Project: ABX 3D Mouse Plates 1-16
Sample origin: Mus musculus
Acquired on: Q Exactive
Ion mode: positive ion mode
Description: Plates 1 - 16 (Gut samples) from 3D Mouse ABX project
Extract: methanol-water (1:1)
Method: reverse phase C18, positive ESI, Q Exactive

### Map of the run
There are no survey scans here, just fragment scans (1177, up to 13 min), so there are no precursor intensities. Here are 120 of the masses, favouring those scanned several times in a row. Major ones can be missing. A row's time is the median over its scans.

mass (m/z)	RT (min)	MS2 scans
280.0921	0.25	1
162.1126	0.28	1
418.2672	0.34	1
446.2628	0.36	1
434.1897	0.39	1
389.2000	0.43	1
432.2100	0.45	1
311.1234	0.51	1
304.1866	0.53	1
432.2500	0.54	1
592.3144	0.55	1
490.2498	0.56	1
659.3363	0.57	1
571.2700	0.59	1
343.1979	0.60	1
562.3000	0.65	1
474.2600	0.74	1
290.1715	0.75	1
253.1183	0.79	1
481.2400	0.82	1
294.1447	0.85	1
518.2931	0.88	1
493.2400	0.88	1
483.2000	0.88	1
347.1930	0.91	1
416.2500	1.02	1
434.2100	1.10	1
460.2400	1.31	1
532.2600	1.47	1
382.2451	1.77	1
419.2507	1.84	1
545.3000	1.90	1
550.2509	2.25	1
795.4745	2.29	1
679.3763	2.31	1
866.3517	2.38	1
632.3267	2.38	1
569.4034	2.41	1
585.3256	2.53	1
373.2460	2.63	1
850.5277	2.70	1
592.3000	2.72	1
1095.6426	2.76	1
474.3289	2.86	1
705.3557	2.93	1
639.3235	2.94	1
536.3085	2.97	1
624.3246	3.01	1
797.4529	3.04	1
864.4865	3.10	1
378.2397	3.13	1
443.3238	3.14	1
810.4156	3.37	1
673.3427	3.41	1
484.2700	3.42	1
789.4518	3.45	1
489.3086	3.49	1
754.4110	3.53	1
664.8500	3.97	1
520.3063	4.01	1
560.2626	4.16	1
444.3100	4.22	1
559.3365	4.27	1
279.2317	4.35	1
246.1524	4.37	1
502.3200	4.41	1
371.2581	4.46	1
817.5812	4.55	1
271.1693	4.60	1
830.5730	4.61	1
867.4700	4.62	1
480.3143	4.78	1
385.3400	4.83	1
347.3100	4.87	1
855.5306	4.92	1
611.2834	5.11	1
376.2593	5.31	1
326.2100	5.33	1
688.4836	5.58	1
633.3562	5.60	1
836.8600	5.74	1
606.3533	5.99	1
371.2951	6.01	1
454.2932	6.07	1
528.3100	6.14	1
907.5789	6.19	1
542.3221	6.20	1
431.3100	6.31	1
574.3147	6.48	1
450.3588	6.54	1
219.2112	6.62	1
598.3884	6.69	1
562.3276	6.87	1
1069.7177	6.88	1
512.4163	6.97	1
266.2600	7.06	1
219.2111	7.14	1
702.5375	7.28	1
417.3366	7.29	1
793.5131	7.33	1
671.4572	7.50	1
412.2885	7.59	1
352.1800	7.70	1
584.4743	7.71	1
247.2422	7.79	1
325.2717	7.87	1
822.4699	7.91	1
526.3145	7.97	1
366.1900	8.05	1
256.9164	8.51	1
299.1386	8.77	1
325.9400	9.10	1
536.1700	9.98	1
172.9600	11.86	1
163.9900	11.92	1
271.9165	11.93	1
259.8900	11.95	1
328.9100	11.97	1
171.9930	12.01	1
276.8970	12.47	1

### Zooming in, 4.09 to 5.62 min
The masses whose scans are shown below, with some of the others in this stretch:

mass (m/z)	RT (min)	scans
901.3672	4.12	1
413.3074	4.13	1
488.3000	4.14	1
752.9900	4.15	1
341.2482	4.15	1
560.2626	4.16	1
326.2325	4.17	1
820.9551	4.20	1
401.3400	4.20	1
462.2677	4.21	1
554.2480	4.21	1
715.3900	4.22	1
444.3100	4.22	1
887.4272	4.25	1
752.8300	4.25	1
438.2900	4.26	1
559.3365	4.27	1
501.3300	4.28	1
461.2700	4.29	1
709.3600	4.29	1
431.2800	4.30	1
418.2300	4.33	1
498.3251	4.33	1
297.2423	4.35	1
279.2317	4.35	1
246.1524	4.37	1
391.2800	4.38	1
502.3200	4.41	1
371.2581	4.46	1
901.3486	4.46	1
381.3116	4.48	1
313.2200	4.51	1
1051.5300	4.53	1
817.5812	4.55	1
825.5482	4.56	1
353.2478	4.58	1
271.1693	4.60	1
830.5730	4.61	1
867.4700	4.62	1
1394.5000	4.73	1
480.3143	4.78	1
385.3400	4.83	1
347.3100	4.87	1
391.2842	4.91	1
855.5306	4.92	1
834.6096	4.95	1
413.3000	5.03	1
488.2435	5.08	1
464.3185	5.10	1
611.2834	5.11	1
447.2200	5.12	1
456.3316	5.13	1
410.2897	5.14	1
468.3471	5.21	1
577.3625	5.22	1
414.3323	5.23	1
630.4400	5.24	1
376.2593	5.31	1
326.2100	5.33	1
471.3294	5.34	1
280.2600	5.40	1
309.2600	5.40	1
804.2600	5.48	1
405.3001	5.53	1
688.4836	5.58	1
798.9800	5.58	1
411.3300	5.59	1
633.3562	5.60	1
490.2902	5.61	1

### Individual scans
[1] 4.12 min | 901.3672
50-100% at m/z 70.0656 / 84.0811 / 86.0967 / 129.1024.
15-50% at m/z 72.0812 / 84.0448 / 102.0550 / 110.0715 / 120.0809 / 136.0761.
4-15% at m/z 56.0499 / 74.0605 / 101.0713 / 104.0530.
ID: Low-mass fragments fit 136.0761 C8H10NO+, 129.1024 C6H13N2O+, 120.0809 C8H10N+, 110.0715 C5H8N3+, 102.0550 C4H8NO2+, 101.0713 C4H9N2O+, 86.0967 C5H12N+, 84.0811 C5H10N+, 84.0448 C4H6NO+, 74.0605 C3H8NO+, 72.0812 C4H10N+, 70.0656 C4H8N+, 56.0499 C3H6N+. No confident formula. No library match.

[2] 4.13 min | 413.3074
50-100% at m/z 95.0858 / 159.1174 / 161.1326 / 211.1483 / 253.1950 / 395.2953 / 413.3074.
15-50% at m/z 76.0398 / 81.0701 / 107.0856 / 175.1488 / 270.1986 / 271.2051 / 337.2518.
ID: Low-mass fragments fit 161.1326 C12H17+, 159.1174 C12H15+, 107.0856 C8H11+, 95.0858 C7H11+, 81.0701 C6H9+, 76.0398 C2H6NO2+. No confident formula. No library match.

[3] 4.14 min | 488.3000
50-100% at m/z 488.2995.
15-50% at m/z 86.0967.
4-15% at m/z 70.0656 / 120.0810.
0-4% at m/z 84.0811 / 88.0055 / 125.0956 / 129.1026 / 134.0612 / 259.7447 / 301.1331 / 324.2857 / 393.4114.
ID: Tentative composition C28H42NO6+. Another ion of the same compound would help confirm this. Estimated probability 0.54.
Assigned peaks: 70.0656: C4H8N+; 84.0811: C5H10N+; 86.0967: C5H12N+; 120.0810: C8H10N+; 125.0956: C8H13O+; 134.0612: C8H8NO+; 488.2995: C28H42NO6+ precursor

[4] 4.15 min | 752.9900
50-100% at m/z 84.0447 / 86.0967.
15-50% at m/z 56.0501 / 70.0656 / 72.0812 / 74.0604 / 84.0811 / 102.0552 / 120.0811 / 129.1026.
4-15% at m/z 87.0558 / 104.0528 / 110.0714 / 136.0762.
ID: Low-mass fragments fit 136.0762 C8H10NO+, 129.1026 C6H13N2O+, 120.0811 C8H10N+, 110.0714 C5H8N3+, 102.0552 C4H8NO2+, 87.0558 C3H7N2O+, 86.0967 C5H12N+, 84.0811 C5H10N+, 84.0447 C4H6NO+, 74.0604 C3H8NO+, 72.0812 C4H10N+, 70.0656 C4H8N+, 56.0501 C3H6N+. No confident formula. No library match.

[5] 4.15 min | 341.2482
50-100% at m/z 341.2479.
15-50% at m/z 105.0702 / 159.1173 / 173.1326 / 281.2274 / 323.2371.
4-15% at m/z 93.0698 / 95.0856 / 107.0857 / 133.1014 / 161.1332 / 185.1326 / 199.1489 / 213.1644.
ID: Losses from the precursor: H2O to 323.2371, C2H4O2 to 281.2274. Low-mass fragments fit 173.1326 C13H17+, 161.1332 C12H17+, 159.1173 C12H15+, 133.1014 C10H13+, 107.0857 C8H11+, 105.0702 C8H9+, 95.0856 C7H11+, 93.0698 C7H9+. No confident formula. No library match.

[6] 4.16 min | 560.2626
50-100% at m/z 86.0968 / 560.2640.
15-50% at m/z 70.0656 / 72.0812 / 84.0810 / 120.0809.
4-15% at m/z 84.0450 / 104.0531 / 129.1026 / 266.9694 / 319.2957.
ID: Low-mass fragments fit 129.1026 C6H13N2O+, 120.0809 C8H10N+, 86.0968 C5H12N+, 84.0810 C5H10N+, 84.0450 C4H6NO+, 72.0812 C4H10N+, 70.0656 C4H8N+. No confident formula. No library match.

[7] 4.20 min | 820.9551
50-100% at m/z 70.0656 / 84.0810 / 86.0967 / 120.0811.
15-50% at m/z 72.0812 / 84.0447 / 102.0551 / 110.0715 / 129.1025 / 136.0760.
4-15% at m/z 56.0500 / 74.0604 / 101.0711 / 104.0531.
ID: Low-mass fragments fit 136.0760 C8H10NO+, 129.1025 C6H13N2O+, 120.0811 C8H10N+, 110.0715 C5H8N3+, 102.0551 C4H8NO2+, 101.0711 C4H9N2O+, 86.0967 C5H12N+, 84.0810 C5H10N+, 84.0447 C4H6NO+, 74.0604 C3H8NO+, 72.0812 C4H10N+, 70.0656 C4H8N+, 56.0500 C3H6N+. No confident formula. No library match.

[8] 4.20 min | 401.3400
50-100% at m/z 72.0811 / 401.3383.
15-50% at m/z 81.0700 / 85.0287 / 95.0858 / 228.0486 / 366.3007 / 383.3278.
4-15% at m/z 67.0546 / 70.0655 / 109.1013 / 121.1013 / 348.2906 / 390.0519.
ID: Ion C22H45N2O4+, likely [M+H]+ of C22H44N2O4; structure open. Estimated probability 0.75.
Assigned peaks: 67.0546: C5H7+; 70.0655: C4H8N+; 72.0811: C4H10N+; 81.0700: C6H9+; 85.0287: C4H5O2+; 95.0858: C7H11+; 109.1013: C8H13+; 121.1013: C9H13+; 348.2906: C22H38NO2+ (loss of 2 H2O + NH3); 366.3007: C22H40NO3+ (loss of H2O + NH3); 383.3278: C22H43N2O3+ (loss of H2O); 401.3383: C22H45N2O4+ precursor

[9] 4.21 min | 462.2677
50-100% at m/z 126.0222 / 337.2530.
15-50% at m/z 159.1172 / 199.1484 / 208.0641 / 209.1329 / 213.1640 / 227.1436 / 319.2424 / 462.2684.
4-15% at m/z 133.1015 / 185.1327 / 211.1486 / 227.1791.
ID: Tentative composition C26H40NO4S+. Estimated probability 0.64.
Assigned peaks: 126.0222: C2H8NO3S+; 133.1015: C10H13+; 159.1172: C12H15+; 185.1327: C14H17+; 199.1484: C15H19+; 208.0641: C7H14NO4S+; 209.1329: C16H17+; 211.1486: C16H19+; 213.1640: C16H21+; 227.1436: C16H19O+; 227.1791: C17H23+; 319.2424: C24H31+; 337.2530: C24H33O+; 462.2684: C26H40NO4S+ precursor

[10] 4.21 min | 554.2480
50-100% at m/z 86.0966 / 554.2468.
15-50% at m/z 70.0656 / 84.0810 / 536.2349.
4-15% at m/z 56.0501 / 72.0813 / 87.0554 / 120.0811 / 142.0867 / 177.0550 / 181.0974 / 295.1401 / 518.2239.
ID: Low-mass fragments fit 142.0867 C7H12NO2+, 120.0811 C8H10N+, 87.0554 C3H7N2O+, 86.0966 C5H12N+, 84.0810 C5H10N+, 72.0813 C4H10N+, 70.0656 C4H8N+, 56.0501 C3H6N+. Tentative formulas, best first: C30H34F2N3O5+ 0.17. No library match.

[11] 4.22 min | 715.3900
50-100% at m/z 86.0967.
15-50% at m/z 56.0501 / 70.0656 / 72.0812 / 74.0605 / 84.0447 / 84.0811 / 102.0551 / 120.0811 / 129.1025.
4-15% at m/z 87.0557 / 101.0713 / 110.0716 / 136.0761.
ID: Low-mass fragments fit 136.0761 C8H10NO+, 129.1025 C6H13N2O+, 120.0811 C8H10N+, 110.0716 C5H8N3+, 102.0551 C4H8NO2+, 101.0713 C4H9N2O+, 87.0557 C3H7N2O+, 86.0967 C5H12N+, 84.0811 C5H10N+, 84.0447 C4H6NO+, 74.0605 C3H8NO+, 72.0812 C4H10N+, 70.0656 C4H8N+, 56.0501 C3H6N+. No confident formula. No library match.

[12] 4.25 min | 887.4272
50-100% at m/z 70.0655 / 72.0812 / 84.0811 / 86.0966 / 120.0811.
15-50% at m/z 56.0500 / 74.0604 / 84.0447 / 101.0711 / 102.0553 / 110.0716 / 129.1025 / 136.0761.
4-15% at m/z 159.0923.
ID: Low-mass fragments fit 159.0923 C10H11N2+, 136.0761 C8H10NO+, 129.1025 C6H13N2O+, 120.0811 C8H10N+, 110.0716 C5H8N3+, 102.0553 C4H8NO2+, 101.0711 C4H9N2O+, 86.0966 C5H12N+, 84.0811 C5H10N+, 84.0447 C4H6NO+, 74.0604 C3H8NO+, 72.0812 C4H10N+, 70.0655 C4H8N+, 56.0500 C3H6N+. No confident formula. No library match.

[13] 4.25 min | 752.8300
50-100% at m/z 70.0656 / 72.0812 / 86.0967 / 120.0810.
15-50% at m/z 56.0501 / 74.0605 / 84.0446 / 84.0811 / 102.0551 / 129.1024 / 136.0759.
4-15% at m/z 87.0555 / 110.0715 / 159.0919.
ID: Low-mass fragments fit 159.0919 C10H11N2+, 136.0759 C8H10NO+, 129.1024 C6H13N2O+, 120.0810 C8H10N+, 110.0715 C5H8N3+, 102.0551 C4H8NO2+, 87.0555 C3H7N2O+, 86.0967 C5H12N+, 84.0811 C5H10N+, 84.0446 C4H6NO+, 74.0605 C3H8NO+, 72.0812 C4H10N+, 70.0656 C4H8N+, 56.0501 C3H6N+. No confident formula. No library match.

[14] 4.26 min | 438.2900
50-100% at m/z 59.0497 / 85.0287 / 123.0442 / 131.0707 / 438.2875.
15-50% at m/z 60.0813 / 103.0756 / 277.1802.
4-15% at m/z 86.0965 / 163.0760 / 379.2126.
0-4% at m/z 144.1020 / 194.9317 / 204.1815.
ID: Low-mass fragments fit 131.0707 C6H11O3+, 123.0442 C7H7O2+, 103.0756 C5H11O2+, 85.0287 C4H5O2+, 60.0813 C3H10N+, 59.0497 C3H7O+. No confident formula. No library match.

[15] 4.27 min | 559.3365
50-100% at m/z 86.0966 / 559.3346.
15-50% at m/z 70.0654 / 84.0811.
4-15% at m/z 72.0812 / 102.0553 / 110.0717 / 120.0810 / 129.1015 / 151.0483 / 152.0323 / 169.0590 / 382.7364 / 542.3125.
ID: Likely Gln-CA, CC(CCC(=O)NC(CCC(N)=O)C(=O)O)C1CCC2C3C(O)CC4CC(O)CCC4(C)C3CC(O)C12C or a close isomer (C29H48N2O7, [M+Na]+). Estimated probability 0.87. Class: Steroids and steroid derivatives. A better scan would help confirm this.
Assigned peaks: 70.0654: C4H8N+; 72.0812: C4H10N+; 84.0811: C5H10N+; 86.0966: C5H12N+; 102.0553: C4H8NO2+; 120.0810: C8H10N+; 151.0483: C5H8N2NaO2+; 152.0323: C5H7NNaO3+; 169.0590: C5H10N2NaO3+; 559.3346: C29H48N2NaO7+ precursor

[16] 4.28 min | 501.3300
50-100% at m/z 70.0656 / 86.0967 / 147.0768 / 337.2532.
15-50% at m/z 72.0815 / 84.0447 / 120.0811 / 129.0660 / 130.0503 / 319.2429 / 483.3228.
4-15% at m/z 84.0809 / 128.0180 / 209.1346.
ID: [M+H-2H2O]+ of C29H48N2O7; a weak lead is Gln-CA, CC(CCC(=O)NC(CCC(N)=O)C(=O)O)C1CCC2C3C(O)CC4CC(O)CCC4(C)C3CC(O)C12C or something close to it. A better scan would help confirm this. Estimated probability 0.64.
Assigned peaks: 70.0656: C4H8N+; 72.0815: C4H10N+; 84.0447: C4H6NO+; 84.0809: C5H10N+; 86.0967: C5H12N+; 120.0811: C8H10N+; 129.0660: C5H9N2O2+; 130.0503: C5H8NO3+; 147.0768: C5H11N2O3+; 319.2429: C24H31+; 337.2532: C24H33O+; 483.3228: C29H43N2O4+ (loss of H2O)
Possible structures for C29H48N2O7 [M+H-2H2O]+ (probability): 37% Gln-CA, CC(CCC(=O)NC(CCC(N)=O)C(=O)O)C1CCC2C3C(O)CC4CC(O)CCC4(C)C3CC(O)C12C; 63% other

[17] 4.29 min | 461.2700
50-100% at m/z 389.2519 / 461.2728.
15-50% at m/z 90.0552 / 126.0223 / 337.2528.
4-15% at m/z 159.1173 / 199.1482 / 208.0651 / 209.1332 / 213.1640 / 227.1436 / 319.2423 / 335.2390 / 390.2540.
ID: Tentative composition C21H42NaO9+. A better scan would help confirm this. Estimated probability 0.73.
Assigned peaks: 159.1173: C12H15+; 199.1482: C15H19+; 209.1332: C16H17+; 213.1640: C16H21+; 227.1436: C16H19O+; 389.2519: C18H38NaO7+ (loss of C3H4O2); 461.2728: C21H42NaO9+ precursor
Possible structures for C21H42O9 [M+Na]+ (probability): 24% CCCCCCOCCOCCOCCOCCOCCOCCOCCC(=O)O; 11% CC(O)COC(C)COC(C)COC(C)COC(C)COC(C)COCCC(=O)O; 65% other

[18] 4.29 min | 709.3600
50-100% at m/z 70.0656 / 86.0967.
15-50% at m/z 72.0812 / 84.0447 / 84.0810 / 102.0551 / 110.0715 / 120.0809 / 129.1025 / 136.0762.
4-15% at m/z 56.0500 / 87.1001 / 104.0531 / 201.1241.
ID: Low-mass fragments fit 136.0762 C8H10NO+, 129.1025 C6H13N2O+, 120.0809 C8H10N+, 110.0715 C5H8N3+, 102.0551 C4H8NO2+, 86.0967 C5H12N+, 84.0810 C5H10N+, 84.0447 C4H6NO+, 72.0812 C4H10N+, 70.0656 C4H8N+, 56.0500 C3H6N+. No confident formula. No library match.

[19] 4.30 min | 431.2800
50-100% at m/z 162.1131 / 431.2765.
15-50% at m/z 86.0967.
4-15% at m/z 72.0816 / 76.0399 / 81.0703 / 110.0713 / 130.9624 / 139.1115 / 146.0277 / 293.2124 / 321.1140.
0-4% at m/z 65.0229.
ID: Low-mass fragments fit 162.1131 C7H16NO3+, 86.0967 C5H12N+, 81.0703 C6H9+, 76.0399 C2H6NO2+. No confident formula. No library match.

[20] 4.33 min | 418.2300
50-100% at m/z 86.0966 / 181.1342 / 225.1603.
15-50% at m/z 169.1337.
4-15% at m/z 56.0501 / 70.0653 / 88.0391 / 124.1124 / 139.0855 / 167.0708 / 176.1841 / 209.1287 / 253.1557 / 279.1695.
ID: Low-mass fragments fit 124.1124 C8H14N+, 88.0391 C3H6NO2+, 86.0966 C5H12N+, 70.0653 C4H8N+, 56.0501 C3H6N+. No confident formula. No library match.

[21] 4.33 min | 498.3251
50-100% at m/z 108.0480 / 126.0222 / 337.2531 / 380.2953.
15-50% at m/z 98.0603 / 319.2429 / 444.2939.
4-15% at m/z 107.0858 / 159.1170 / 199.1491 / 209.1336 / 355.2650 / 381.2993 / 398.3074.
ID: [M+H]+ of C27H47NO5S; best candidate, uncertain: CC(CCC(=O)NCCS(C)=O)C1CCC2C3C(O)CC4CC(O)CCC4(C)C3CC(O)C12C. Estimated probability 0.55.
Assigned peaks: 98.0603: C5H8NO+; 107.0858: C8H11+; 108.0480: C3H10NOS+; 126.0222: C2H8NO3S+; 159.1170: C12H15+; 199.1491: C15H19+; 209.1336: C16H17+; 319.2429: C24H31+; 337.2531: C24H33O+; 355.2650: C24H35O2+; 380.2953: C26H38NO+; 398.3074: C26H40NO2+; 444.2939: C27H42NO2S+ (loss of 3 H2O)
Possible structures for C27H47NO5S [M+H]+ (probability): 55% CC(CCC(=O)NCCS(C)=O)C1CCC2C3C(O)CC4CC(O)CCC4(C)C3CC(O)C12C; 45% other

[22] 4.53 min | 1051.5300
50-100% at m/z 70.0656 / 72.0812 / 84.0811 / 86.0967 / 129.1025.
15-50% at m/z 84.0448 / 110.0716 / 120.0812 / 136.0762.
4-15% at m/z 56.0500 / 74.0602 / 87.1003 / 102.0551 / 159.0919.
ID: Low-mass fragments fit 159.0919 C10H11N2+, 136.0762 C8H10NO+, 129.1025 C6H13N2O+, 120.0812 C8H10N+, 110.0716 C5H8N3+, 102.0551 C4H8NO2+, 86.0967 C5H12N+, 84.0811 C5H10N+, 84.0448 C4H6NO+, 74.0602 C3H8NO+, 72.0812 C4H10N+, 70.0656 C4H8N+, 56.0500 C3H6N+. No confident formula. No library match.

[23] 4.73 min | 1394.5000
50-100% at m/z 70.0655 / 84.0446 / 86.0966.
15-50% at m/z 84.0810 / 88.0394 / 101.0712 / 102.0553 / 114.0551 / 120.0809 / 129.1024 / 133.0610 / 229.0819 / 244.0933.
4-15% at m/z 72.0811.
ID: Tentative composition C65H80N13O16S3+. Estimated probability 0.54.
Assigned peaks: 70.0655: C4H8N+; 72.0811: C4H10N+; 84.0446: C4H6NO+; 84.0810: C5H10N+; 86.0966: C5H12N+; 88.0394: C3H6NO2+; 101.0712: C4H9N2O+; 102.0553: C4H8NO2+; 114.0551: C5H8NO2+; 120.0809: C8H10N+; 129.1024: C6H13N2O+; 133.0610: C4H9N2O3+; 229.0819: C9H13N2O5+

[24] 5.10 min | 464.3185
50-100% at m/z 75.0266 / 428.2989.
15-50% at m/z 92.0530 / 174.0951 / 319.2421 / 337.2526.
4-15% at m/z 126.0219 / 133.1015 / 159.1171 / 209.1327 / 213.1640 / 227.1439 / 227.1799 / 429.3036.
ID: [M+H-H2O]+ of C27H47NO4S; best candidate, uncertain: CSCCNC(=O)CCC(C)C1CCC2C3C(O)CC4CC(O)CCC4(C)C3CC(O)C12C. Estimated probability 0.57. Class: Steroids and steroid derivatives.
Assigned peaks: 75.0266: C3H7S+; 92.0530: C3H10NS+; 126.0219: C2H8NO3S+; 133.1015: C10H13+; 159.1171: C12H15+; 174.0951: C8H16NOS+; 209.1327: C16H17+; 213.1640: C16H21+; 227.1439: C16H19O+; 227.1799: C17H23+; 319.2421: C24H31+; 337.2526: C24H33O+; 428.2989: C27H42NOS+ (loss of 2 H2O)
Possible structures for C27H47NO4S [M+H-H2O]+ (probability): 57% CSCCNC(=O)CCC(C)C1CCC2C3C(O)CC4CC(O)CCC4(C)C3CC(O)C12C; 9% CSCCNC(=O)CCC(C)C1CCC2C3C(O)C(O)C4CC(O)CCC4(C)C3CCC12C; 34% other

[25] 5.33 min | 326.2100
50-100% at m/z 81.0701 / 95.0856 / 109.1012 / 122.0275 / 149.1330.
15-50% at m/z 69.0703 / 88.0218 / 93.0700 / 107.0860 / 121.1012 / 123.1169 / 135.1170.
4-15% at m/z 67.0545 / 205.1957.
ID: Low-mass fragments fit 149.1330 C11H17+, 135.1170 C10H15+, 123.1169 C9H15+, 121.1012 C9H13+, 109.1012 C8H13+, 107.0860 C8H11+, 95.0856 C7H11+, 93.0700 C7H9+, 81.0701 C6H9+, 69.0703 C5H9+, 67.0545 C5H7+. Tentative formulas, best first: C13H32N3O4S+ 0.09. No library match.

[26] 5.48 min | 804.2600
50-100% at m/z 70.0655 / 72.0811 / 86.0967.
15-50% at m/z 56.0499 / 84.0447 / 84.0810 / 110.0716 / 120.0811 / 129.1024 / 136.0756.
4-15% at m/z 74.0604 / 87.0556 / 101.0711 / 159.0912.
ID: Low-mass fragments fit 129.1024 C6H13N2O+, 120.0811 C8H10N+, 110.0716 C5H8N3+, 101.0711 C4H9N2O+, 87.0556 C3H7N2O+, 86.0967 C5H12N+, 84.0810 C5H10N+, 84.0447 C4H6NO+, 74.0604 C3H8NO+, 72.0811 C4H10N+, 70.0655 C4H8N+, 56.0499 C3H6N+. No confident formula. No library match.

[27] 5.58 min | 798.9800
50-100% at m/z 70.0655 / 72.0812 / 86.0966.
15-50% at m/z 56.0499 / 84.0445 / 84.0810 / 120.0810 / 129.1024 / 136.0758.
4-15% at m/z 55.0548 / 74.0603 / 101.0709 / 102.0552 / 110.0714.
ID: Low-mass fragments fit 136.0758 C8H10NO+, 129.1024 C6H13N2O+, 120.0810 C8H10N+, 110.0714 C5H8N3+, 102.0552 C4H8NO2+, 101.0709 C4H9N2O+, 86.0966 C5H12N+, 84.0810 C5H10N+, 84.0445 C4H6NO+, 74.0603 C3H8NO+, 72.0812 C4H10N+, 70.0655 C4H8N+, 56.0499 C3H6N+, 55.0548 C4H7+. No confident formula. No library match.

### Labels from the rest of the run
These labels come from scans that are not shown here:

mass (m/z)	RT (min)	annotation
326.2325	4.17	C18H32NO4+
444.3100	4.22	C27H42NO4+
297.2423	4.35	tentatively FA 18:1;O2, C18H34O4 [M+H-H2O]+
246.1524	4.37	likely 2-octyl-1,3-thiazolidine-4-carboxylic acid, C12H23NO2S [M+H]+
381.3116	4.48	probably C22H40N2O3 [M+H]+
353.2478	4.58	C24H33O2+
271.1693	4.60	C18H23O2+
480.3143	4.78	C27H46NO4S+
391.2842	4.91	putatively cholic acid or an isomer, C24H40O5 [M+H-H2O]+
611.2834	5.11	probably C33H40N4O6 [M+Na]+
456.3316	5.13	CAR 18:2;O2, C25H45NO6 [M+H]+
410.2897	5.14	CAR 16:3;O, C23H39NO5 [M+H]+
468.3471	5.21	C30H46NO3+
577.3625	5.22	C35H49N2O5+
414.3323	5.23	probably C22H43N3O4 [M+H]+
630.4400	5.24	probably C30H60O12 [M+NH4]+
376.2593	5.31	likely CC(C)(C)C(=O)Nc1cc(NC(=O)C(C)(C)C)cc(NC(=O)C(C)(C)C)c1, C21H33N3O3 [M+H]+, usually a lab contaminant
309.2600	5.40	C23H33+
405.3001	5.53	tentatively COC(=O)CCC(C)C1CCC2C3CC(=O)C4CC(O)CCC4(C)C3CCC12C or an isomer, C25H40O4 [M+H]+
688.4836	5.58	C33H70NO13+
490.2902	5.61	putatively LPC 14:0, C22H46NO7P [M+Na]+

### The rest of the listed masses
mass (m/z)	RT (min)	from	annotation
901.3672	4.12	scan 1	unassigned
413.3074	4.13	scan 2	unassigned
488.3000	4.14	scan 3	tentatively C28H42NO6+
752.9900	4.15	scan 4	unassigned
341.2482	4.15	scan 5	unassigned
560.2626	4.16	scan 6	unassigned
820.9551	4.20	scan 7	unassigned
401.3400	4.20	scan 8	probably C22H44N2O4 [M+H]+
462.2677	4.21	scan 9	tentatively C26H40NO4S+
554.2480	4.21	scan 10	unassigned
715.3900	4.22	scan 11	unassigned
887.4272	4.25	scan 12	unassigned
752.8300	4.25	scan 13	unassigned
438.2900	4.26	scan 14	unassigned
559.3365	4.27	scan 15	likely Gln-CA or an isomer, C29H48N2O7 [M+Na]+
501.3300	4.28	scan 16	tentatively Gln-CA or an isomer, C29H48N2O7 [M+H-2H2O]+
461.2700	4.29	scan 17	tentatively C21H42NaO9+
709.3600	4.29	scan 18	unassigned
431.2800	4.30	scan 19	unassigned
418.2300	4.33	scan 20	unassigned
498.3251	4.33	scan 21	tentatively CC(CCC(=O)NCCS(C)=O)C1CCC2C3C(O)CC4CC(O)CCC4(C)C3CC(O)C12C, C27H47NO5S [M+H]+
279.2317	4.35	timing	probably [M+H-2H2O]+ of the molecule that gives 297.2423 (tentatively FA 18:1;O2)
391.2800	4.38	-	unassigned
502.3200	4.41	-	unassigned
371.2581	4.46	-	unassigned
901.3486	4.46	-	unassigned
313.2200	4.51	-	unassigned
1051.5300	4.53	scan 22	unassigned
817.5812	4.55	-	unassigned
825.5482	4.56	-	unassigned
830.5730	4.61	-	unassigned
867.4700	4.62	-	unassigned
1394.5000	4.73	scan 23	tentatively C65H80N13O16S3+
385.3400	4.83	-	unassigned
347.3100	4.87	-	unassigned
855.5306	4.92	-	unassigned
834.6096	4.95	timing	probably [2M+NH4]+ of the molecule that gives 391.2842 (putatively cholic acid or an isomer)
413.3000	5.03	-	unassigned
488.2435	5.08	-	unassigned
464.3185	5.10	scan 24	tentatively CSCCNC(=O)CCC(C)C1CCC2C3C(O)CC4CC(O)CCC4(C)C3CC(O)C12C, C27H47NO4S [M+H-H2O]+
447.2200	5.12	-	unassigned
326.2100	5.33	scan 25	unassigned
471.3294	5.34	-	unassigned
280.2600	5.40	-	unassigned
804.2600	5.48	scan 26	unassigned
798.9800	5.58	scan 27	unassigned
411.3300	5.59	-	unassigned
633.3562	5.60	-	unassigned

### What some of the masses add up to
- At 4.35 min, 2 masses probably come from one molecule, tentatively FA 18:1;O2 (C18H34O4): 297.2423 [M+H-H2O]+ and 279.2317 [M+H-2H2O]+.
- At 4.91 min, 2 masses probably come from one molecule, putatively cholic acid or an isomer (C24H40O5): 391.2842 [M+H-H2O]+ and 834.6096 [2M+NH4]+.